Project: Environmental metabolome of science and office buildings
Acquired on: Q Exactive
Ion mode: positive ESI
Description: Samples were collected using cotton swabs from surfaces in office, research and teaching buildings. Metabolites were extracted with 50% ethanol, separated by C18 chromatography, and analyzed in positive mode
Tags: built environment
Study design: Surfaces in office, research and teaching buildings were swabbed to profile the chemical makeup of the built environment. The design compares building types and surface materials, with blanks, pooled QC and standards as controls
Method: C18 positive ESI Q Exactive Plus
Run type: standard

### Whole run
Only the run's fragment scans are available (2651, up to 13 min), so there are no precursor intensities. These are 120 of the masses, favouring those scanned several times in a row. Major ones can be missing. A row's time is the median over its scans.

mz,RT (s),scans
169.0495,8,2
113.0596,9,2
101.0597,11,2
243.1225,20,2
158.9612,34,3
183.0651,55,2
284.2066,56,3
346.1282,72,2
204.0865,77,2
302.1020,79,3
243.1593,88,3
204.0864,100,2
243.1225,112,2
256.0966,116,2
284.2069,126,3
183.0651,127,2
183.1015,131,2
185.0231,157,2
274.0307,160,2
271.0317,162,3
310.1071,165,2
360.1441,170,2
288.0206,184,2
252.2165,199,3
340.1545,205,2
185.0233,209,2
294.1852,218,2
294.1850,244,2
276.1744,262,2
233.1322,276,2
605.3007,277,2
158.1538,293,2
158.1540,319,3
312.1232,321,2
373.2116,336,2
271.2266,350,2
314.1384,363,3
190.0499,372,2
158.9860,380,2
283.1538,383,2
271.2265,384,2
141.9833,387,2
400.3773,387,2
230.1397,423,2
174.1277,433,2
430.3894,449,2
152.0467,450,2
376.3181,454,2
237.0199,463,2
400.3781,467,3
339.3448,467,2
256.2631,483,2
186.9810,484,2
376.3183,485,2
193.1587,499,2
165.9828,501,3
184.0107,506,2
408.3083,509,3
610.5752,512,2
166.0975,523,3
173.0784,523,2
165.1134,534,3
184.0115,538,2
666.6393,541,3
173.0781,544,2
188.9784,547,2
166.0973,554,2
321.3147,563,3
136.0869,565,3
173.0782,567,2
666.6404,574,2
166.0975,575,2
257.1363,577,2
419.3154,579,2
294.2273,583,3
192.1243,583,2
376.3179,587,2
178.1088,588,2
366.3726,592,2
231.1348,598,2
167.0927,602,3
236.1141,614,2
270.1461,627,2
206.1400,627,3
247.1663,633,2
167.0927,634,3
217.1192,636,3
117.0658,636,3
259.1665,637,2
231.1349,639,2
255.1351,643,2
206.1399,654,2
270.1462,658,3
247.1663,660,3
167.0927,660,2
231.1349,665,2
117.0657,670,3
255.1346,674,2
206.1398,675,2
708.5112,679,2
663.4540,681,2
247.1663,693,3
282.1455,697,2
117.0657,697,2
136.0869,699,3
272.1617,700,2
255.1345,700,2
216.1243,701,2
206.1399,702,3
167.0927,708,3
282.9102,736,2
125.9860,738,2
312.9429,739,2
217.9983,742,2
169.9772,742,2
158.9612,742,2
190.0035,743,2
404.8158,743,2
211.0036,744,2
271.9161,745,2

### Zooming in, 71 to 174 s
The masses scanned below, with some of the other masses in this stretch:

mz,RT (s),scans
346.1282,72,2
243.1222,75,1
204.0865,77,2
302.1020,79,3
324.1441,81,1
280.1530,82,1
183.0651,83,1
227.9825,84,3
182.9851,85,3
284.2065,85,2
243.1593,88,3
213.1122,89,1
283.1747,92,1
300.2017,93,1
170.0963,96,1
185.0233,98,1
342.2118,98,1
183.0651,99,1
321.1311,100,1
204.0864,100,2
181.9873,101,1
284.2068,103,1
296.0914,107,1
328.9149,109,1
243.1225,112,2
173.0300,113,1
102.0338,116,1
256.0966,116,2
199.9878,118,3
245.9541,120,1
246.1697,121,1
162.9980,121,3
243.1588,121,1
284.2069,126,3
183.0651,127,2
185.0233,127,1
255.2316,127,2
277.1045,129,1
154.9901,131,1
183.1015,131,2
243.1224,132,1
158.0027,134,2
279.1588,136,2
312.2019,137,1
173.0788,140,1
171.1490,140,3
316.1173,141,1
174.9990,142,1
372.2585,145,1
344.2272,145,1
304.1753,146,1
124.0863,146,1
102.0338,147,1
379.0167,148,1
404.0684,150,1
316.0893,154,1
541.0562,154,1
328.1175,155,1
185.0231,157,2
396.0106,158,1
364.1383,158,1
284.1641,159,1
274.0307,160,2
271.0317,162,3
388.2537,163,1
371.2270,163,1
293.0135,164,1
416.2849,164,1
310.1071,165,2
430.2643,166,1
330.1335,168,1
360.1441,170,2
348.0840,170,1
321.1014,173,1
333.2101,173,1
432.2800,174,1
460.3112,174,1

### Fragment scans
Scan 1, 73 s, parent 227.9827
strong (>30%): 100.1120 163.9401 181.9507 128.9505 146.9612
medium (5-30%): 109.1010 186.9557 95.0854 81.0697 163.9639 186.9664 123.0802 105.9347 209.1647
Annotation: Reads as iron adduct ion (FeC6H8N2O4+).

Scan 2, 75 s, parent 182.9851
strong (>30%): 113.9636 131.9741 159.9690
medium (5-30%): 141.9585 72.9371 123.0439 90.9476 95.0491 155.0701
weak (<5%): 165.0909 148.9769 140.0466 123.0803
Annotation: Likely inorganic or metal-containing ion.

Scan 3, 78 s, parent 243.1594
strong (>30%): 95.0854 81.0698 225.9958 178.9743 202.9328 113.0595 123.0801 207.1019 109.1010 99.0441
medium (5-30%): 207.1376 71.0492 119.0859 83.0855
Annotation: Likely formula C13H22O4 ([M+H]+, ion C13H23O4+). This scan alone may not settle the call.
Fragment ions:
- 71.0492 C4H7O+ (loss of C9H16O3)
- 81.0698 C6H9+ (loss of C7H14O4)
- 83.0855 C6H11+ (loss of C7H12O4)
- 95.0854 C7H11+ (loss of C6H12O4)
- 99.0441 C5H7O2+ (loss of C8H16O2)
- 109.1010 C8H13+ (loss of C5H10O4)
- 113.0595 C6H9O2+ (loss of C7H14O2)
- 119.0859 C9H11+
- 123.0801 C8H11O+ (loss of C5H12O3)
- 207.1376 C13H19O2+ (loss of 2 H2O)

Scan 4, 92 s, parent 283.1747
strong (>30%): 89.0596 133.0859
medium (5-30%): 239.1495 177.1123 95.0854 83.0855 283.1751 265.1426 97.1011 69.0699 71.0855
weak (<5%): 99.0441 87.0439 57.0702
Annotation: Ion formula C12H27O7+; adduct and structure open.
Fragment ions:
- 57.0702 C4H9+
- 69.0699 C5H9+
- 71.0855 C5H11+
- 83.0855 C6H11+
- 87.0439 C4H7O2+
- 89.0596 C4H9O2+ (loss of C8H18O5)
- 95.0854 C7H11+
- 97.1011 C7H13+
- 99.0441 C5H7O2+
- 133.0859 C6H13O3+ (loss of C6H14O4)
- 177.1123 C8H17O4+ (loss of C4H10O3)
- 239.1495 C10H23O6+ (loss of C2H4O)
- 283.1751 C12H27O7+ precursor

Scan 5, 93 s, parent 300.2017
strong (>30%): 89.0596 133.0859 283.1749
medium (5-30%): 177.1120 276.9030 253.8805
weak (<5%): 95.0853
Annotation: C12H26O7, seen as [M+NH4]+; assigned to Hexaethylene glycol, OCCOCCOCCOCCOCCOCCO.
Chance of each structure for C12H26O7 [M+NH4]+:
- Hexaethylene glycol, OCCOCCOCCOCCOCCOCCO (0.92)
- something else (0.08)
Fragment ions:
- 89.0596 C4H9O2+
- 95.0853 C7H11+
- 133.0859 C6H13O3+
- 283.1749 C12H27O7+ (loss of NH3)

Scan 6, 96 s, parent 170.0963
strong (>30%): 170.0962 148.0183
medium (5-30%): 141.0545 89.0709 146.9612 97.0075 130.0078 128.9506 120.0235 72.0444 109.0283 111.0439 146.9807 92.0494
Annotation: Tentative composition C12H12N+. This scan alone may not settle the call. Much of the strong signal is not assigned to this ion.

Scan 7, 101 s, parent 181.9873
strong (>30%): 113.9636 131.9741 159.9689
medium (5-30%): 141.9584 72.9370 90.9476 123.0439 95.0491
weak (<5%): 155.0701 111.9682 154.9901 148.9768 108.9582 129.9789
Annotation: Likely inorganic or metal-containing ion.

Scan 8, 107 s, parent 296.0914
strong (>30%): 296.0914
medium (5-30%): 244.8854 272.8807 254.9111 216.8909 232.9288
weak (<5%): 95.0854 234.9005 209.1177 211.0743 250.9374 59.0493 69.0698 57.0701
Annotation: Small ions: 95.0854 C7H11+, 69.0698 C5H9+, 59.0493 C3H7O+, 57.0701 C4H9+.

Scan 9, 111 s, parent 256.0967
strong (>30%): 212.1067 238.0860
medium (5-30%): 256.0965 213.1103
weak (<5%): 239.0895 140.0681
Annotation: Likely formula C15H13NO3 ([M+H]+, ion C15H14NO3+).
Fragment ions:
- 212.1067 C14H14NO+ (loss of CO2)
- 238.0860 C15H12NO2+ (loss of H2O)
- 256.0965 C15H14NO3+ precursor

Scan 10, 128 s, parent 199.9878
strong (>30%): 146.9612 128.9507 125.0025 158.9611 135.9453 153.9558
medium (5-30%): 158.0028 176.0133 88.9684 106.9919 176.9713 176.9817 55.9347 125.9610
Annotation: Reads as iron adduct ion (FeC5H8N2O3+).

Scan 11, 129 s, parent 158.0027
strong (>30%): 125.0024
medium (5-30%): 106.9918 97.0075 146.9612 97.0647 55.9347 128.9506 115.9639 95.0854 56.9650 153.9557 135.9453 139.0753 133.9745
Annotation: Unassigned.

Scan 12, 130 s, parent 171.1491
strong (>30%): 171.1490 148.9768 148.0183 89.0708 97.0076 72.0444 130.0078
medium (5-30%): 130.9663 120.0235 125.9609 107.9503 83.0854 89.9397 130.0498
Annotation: Tentative composition C9H19N2O+. This scan alone may not settle the call. Much of the strong signal is not assigned to this ion.

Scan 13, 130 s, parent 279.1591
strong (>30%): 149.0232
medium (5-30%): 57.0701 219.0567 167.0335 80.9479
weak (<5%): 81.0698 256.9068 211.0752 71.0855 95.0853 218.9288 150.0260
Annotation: Tentatively MEHP, CCCCC(CC)COC(=O)c1ccccc1C(=O)O or a related isomer (C16H22O4, [M+H]+).
Fragment ions:
- 57.0701 C4H9+
- 81.0698 C6H9+ (loss of C10H14O4)
- 149.0232 C8H5O3+ (loss of C8H18O)
- 167.0335 C8H7O4+ (loss of C8H16)

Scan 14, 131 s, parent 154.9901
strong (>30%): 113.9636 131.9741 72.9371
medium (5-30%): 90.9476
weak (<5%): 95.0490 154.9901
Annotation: Likely inorganic or metal-containing ion.

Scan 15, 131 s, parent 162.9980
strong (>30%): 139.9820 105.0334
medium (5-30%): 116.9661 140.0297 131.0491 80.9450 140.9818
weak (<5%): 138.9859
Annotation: Likely inorganic or metal-containing ion. This scan alone may not settle the call.

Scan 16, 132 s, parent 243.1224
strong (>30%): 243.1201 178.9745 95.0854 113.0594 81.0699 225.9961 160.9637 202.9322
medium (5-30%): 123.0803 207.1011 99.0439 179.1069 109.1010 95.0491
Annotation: Mass differences fit 2 H2O to 207.1011, CH2O2 + H2O to 179.1069, C6H10O5 to 81.0699. Small ions: 123.0803 C8H11O+, 113.0594 C6H9O2+, 109.1010 C8H13+, 99.0439 C5H7O2+, 95.0854 C7H11+, 95.0491 C6H7O+, 81.0699 C6H9+.

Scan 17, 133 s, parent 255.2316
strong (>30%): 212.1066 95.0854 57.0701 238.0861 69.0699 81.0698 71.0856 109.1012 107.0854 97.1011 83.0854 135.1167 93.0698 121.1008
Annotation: Ion formula C16H31O2+; adduct and structure open.
Fragment ions:
- 57.0701 C4H9+ (loss of C12H22O2)
- 69.0699 C5H9+ (loss of C11H22O2)
- 71.0856 C5H11+ (loss of C11H20O2)
- 81.0698 C6H9+ (loss of C10H22O2)
- 83.0854 C6H11+ (loss of C10H20O2)
- 93.0698 C7H9+
- 95.0854 C7H11+ (loss of C9H20O2)
- 97.1011 C7H13+ (loss of C9H18O2)
- 107.0854 C8H11+
- 109.1012 C8H13+ (loss of C8H18O2)
- 121.1008 C9H13+
- 135.1167 C10H15+

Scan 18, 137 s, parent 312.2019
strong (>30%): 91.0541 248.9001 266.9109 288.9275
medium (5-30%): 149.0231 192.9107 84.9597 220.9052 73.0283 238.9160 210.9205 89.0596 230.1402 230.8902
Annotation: Tentative composition C13H30NO7+. This scan alone may not settle the call. Much of the strong signal is not assigned to this ion.

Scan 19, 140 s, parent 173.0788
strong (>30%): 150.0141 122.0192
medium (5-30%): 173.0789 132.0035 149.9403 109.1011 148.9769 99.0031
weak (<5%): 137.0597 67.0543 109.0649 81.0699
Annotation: Tentative composition C6H14NaO4+. This spectrum alone may not be enough to confirm it. Much of the strong signal is not assigned to this ion.

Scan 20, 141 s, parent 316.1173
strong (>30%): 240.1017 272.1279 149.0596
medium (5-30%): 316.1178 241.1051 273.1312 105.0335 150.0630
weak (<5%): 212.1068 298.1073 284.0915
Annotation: Likely formula C17H17NO5 ([M+H]+, ion C17H18NO5+).
Fragment ions:
- 105.0335 C7H5O+
- 149.0596 C9H9O2+ (loss of C8H9NO3)
- 212.1068 C14H14NO+ (loss of C3H4O4)
- 240.1017 C15H14NO2+ (loss of C2H4O3)
- 272.1279 C16H18NO3+ (loss of CO2)
- 316.1178 C17H18NO5+ precursor

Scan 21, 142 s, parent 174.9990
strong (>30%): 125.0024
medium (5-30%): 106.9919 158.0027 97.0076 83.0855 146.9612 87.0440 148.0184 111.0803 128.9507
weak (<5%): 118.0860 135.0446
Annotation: No annotation.

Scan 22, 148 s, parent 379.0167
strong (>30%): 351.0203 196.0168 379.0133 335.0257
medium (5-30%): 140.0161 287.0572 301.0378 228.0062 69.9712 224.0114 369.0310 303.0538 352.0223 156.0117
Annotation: Mass differences fit CO2 to 335.0257.

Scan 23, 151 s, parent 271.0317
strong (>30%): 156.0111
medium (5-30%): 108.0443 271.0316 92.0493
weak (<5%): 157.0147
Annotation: Putatively sulfamethizole (C9H10N4O2S2, [M+H]+): c1cc(S(=O)(=O)Nc2nnc(C)s2)ccc1N.
Fragment ions:
- 92.0493 C6H6N+ (loss of C3H5N3O2S2)
- 108.0443 C6H6NO+ (loss of C3H5N3OS2)
- 156.0111 C6H6NO2S+ (loss of C3H5N3S)
- 271.0316 C9H11N4O2S2+ precursor

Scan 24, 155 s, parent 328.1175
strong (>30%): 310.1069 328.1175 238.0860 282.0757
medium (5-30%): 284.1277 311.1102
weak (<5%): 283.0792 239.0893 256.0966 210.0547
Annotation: Likely formula C18H17NO5 ([M+H]+, ion C18H18NO5+).
Fragment ions:
- 238.0860 C15H12NO2+ (loss of C3H6O3)
- 282.0757 C16H12NO4+ (loss of C2H6O)
- 284.1277 C17H18NO3+ (loss of CO2)
- 310.1069 C18H16NO4+ (loss of H2O)
- 328.1175 C18H18NO5+ precursor

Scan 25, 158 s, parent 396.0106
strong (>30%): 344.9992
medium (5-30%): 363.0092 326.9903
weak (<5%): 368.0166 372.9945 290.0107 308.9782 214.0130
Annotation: Ranked ion formulas (unconfirmed): C15H11FN3O5S2+, score 0.12.

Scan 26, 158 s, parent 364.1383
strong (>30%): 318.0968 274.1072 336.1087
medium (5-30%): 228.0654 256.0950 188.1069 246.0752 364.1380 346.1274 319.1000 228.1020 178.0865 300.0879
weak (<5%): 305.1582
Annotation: Likely formula C18H21NO7 ([M+H]+, ion C18H22NO7+).
Fragment ions:
- 178.0865 C10H12NO2+ (loss of C8H10O5)
- 188.1069 C12H14NO+ (loss of C6H8O6)
- 228.0654 C13H10NO3+ (loss of C5H12O4)
- 228.1020 C14H14NO2+ (loss of C4H8O5)
- 246.0752 C13H12NO4+ (loss of C5H10O3)
- 274.1072 C15H16NO4+ (loss of C3H6O3)
- 318.0968 C16H16NO6+ (loss of C2H6O)
- 346.1274 C18H20NO6+ (loss of H2O)
- 364.1380 C18H22NO7+ precursor

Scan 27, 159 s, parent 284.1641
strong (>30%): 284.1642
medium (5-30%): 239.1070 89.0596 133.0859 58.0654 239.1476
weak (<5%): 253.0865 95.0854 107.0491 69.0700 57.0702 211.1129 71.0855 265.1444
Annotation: Likely formula C18H21NO2 ([M+H]+, ion C18H22NO2+).
Fragment ions:
- 57.0702 C4H9+
- 58.0654 C3H8N+
- 69.0700 C5H9+
- 71.0855 C5H11+
- 95.0854 C7H11+ (loss of C11H11NO2)
- 107.0491 C7H7O+ (loss of C11H15NO)
- 239.1070 C16H15O2+ (loss of C2H7N)
- 284.1642 C18H22NO2+ precursor

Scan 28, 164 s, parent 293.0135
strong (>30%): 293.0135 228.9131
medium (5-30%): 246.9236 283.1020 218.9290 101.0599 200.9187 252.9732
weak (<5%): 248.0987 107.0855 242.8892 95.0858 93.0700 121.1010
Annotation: This mass peaks at the same time as that of scan 23, and together they fit one molecule, C9H10N4O2S2, as [M+H]+ there and [M+Na]+ here. So this ion is probably C9H10N4NaO2S2+.

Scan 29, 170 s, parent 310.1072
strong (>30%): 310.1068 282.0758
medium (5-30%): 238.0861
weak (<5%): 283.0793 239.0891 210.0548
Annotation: Tentative composition C18H16NO4+.
Fragment ions:
- 210.0548 C13H8NO2+ (loss of C5H8O2)
- 238.0861 C15H12NO2+ (loss of C3H4O2)
- 282.0758 C16H12NO4+ (loss of C2H4)
- 310.1068 C18H16NO4+ precursor

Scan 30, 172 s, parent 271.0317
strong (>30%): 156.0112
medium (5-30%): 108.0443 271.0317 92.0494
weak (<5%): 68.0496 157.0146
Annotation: Neutral formula C9H10N4O2S2 ([M+H]+); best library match sulfamethizole, SMILES Cc1nnc(NS(=O)(=O)c2ccc(N)cc2)s1.
Fragment ions:
- 92.0494 C6H6N+ (loss of C3H5N3O2S2)
- 108.0443 C6H6NO+ (loss of C3H5N3OS2)
- 156.0112 C6H6NO2S+ (loss of C3H5N3S)
- 271.0317 C9H11N4O2S2+ precursor

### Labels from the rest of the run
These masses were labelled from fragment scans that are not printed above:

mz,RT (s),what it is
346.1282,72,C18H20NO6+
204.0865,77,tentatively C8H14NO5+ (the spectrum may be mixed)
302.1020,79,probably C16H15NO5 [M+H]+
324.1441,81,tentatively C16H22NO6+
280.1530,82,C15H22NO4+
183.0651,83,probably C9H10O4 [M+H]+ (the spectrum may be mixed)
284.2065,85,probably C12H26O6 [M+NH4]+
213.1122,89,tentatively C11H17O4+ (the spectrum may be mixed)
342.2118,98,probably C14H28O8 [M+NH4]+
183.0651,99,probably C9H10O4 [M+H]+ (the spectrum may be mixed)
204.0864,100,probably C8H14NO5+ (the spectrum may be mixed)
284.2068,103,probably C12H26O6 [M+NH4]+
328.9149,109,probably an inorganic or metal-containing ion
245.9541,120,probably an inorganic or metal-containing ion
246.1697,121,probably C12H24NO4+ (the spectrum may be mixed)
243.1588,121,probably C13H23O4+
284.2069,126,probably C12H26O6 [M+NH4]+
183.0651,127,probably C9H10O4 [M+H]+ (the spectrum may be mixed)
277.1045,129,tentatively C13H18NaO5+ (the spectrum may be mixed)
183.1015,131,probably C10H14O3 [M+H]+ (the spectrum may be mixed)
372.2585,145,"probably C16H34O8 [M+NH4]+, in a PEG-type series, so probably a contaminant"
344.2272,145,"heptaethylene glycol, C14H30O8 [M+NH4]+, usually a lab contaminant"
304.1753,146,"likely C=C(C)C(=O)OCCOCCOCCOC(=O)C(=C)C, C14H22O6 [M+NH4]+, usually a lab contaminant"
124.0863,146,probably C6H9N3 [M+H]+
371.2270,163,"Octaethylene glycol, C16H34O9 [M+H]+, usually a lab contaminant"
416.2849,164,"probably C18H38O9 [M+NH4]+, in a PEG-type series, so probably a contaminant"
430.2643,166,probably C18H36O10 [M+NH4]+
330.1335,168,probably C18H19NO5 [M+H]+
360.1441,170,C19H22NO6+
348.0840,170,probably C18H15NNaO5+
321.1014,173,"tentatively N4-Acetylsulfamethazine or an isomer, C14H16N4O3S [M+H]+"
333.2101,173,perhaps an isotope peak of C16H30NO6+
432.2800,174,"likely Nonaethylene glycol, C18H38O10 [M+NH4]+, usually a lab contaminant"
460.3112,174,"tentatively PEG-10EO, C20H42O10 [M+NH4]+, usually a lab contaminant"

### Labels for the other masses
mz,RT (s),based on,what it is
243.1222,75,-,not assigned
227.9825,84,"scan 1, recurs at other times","probably an iron adduct ion (perhaps background, or a peak's tail)"
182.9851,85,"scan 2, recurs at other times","probably an inorganic or metal-containing ion (perhaps background, or a peak's tail)"
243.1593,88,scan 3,probably C13H22O4 [M+H]+
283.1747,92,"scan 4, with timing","probably [M+H]+ of the molecule that gives 300.2017 (Hexaethylene glycol), usually a lab contaminant"
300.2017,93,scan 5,"Hexaethylene glycol, C12H26O7 [M+NH4]+, usually a lab contaminant"
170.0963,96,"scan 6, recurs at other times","tentatively C12H12N+ (the spectrum may be mixed) (perhaps background, or a peak's tail)"
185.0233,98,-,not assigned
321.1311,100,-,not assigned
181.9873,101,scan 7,probably an inorganic or metal-containing ion
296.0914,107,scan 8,not assigned
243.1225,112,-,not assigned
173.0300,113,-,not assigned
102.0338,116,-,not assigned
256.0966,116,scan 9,probably C15H13NO3 [M+H]+
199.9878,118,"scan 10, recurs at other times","probably an iron adduct ion (perhaps background, or a peak's tail)"
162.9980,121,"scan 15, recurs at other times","probably an inorganic or metal-containing ion (perhaps background, or a peak's tail)"
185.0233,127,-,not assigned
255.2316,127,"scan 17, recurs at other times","C16H31O2+ (perhaps background, or a peak's tail)"
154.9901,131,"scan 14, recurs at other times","probably an inorganic or metal-containing ion (perhaps background, or a peak's tail)"
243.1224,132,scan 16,not assigned
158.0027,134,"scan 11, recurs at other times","not assigned (perhaps background, or a peak's tail)"
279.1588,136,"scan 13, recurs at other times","tentatively MEHP or an isomer, C16H22O4 [M+H]+, usually a lab contaminant (perhaps background, or a peak's tail)"
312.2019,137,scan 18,tentatively C13H30NO7+ (the spectrum may be mixed)
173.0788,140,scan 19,tentatively C6H14NaO4+ (the spectrum may be mixed)
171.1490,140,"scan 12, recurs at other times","tentatively C9H19N2O+ (the spectrum may be mixed) (perhaps background, or a peak's tail)"
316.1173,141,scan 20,probably C17H17NO5 [M+H]+
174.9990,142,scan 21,not assigned
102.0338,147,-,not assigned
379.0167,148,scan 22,not assigned
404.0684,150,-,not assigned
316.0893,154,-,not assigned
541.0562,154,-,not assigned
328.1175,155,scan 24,probably C18H17NO5 [M+H]+
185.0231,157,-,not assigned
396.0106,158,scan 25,not assigned
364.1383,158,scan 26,probably C18H21NO7 [M+H]+
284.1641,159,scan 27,probably C18H21NO2 [M+H]+
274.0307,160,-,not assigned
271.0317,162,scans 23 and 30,"putatively sulfamethizole, C9H10N4O2S2 [M+H]+, often an added standard"
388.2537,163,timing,"probably [M+NH4]+ of the molecule that gives 371.2270 (Octaethylene glycol), usually a lab contaminant"
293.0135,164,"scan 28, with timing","probably [M+Na]+ of the molecule that gives 271.0317 (putatively sulfamethizole), often an added standard"
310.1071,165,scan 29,tentatively C18H16NO4+

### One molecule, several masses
- At 93 s, 2 masses probably come from one molecule, Hexaethylene glycol (C12H26O7), usually a lab contaminant: 300.2017 [M+NH4]+ and 283.1747 [M+H]+.
- At 162 s, 2 masses probably come from one molecule, putatively sulfamethizole (C9H10N4O2S2), often an added standard: 271.0317 [M+H]+ and 293.0135 [M+Na]+.
- At 163 s, 2 masses probably come from one molecule, Octaethylene glycol (C16H34O9), usually a lab contaminant: 371.2270 [M+H]+ and 388.2537 [M+NH4]+.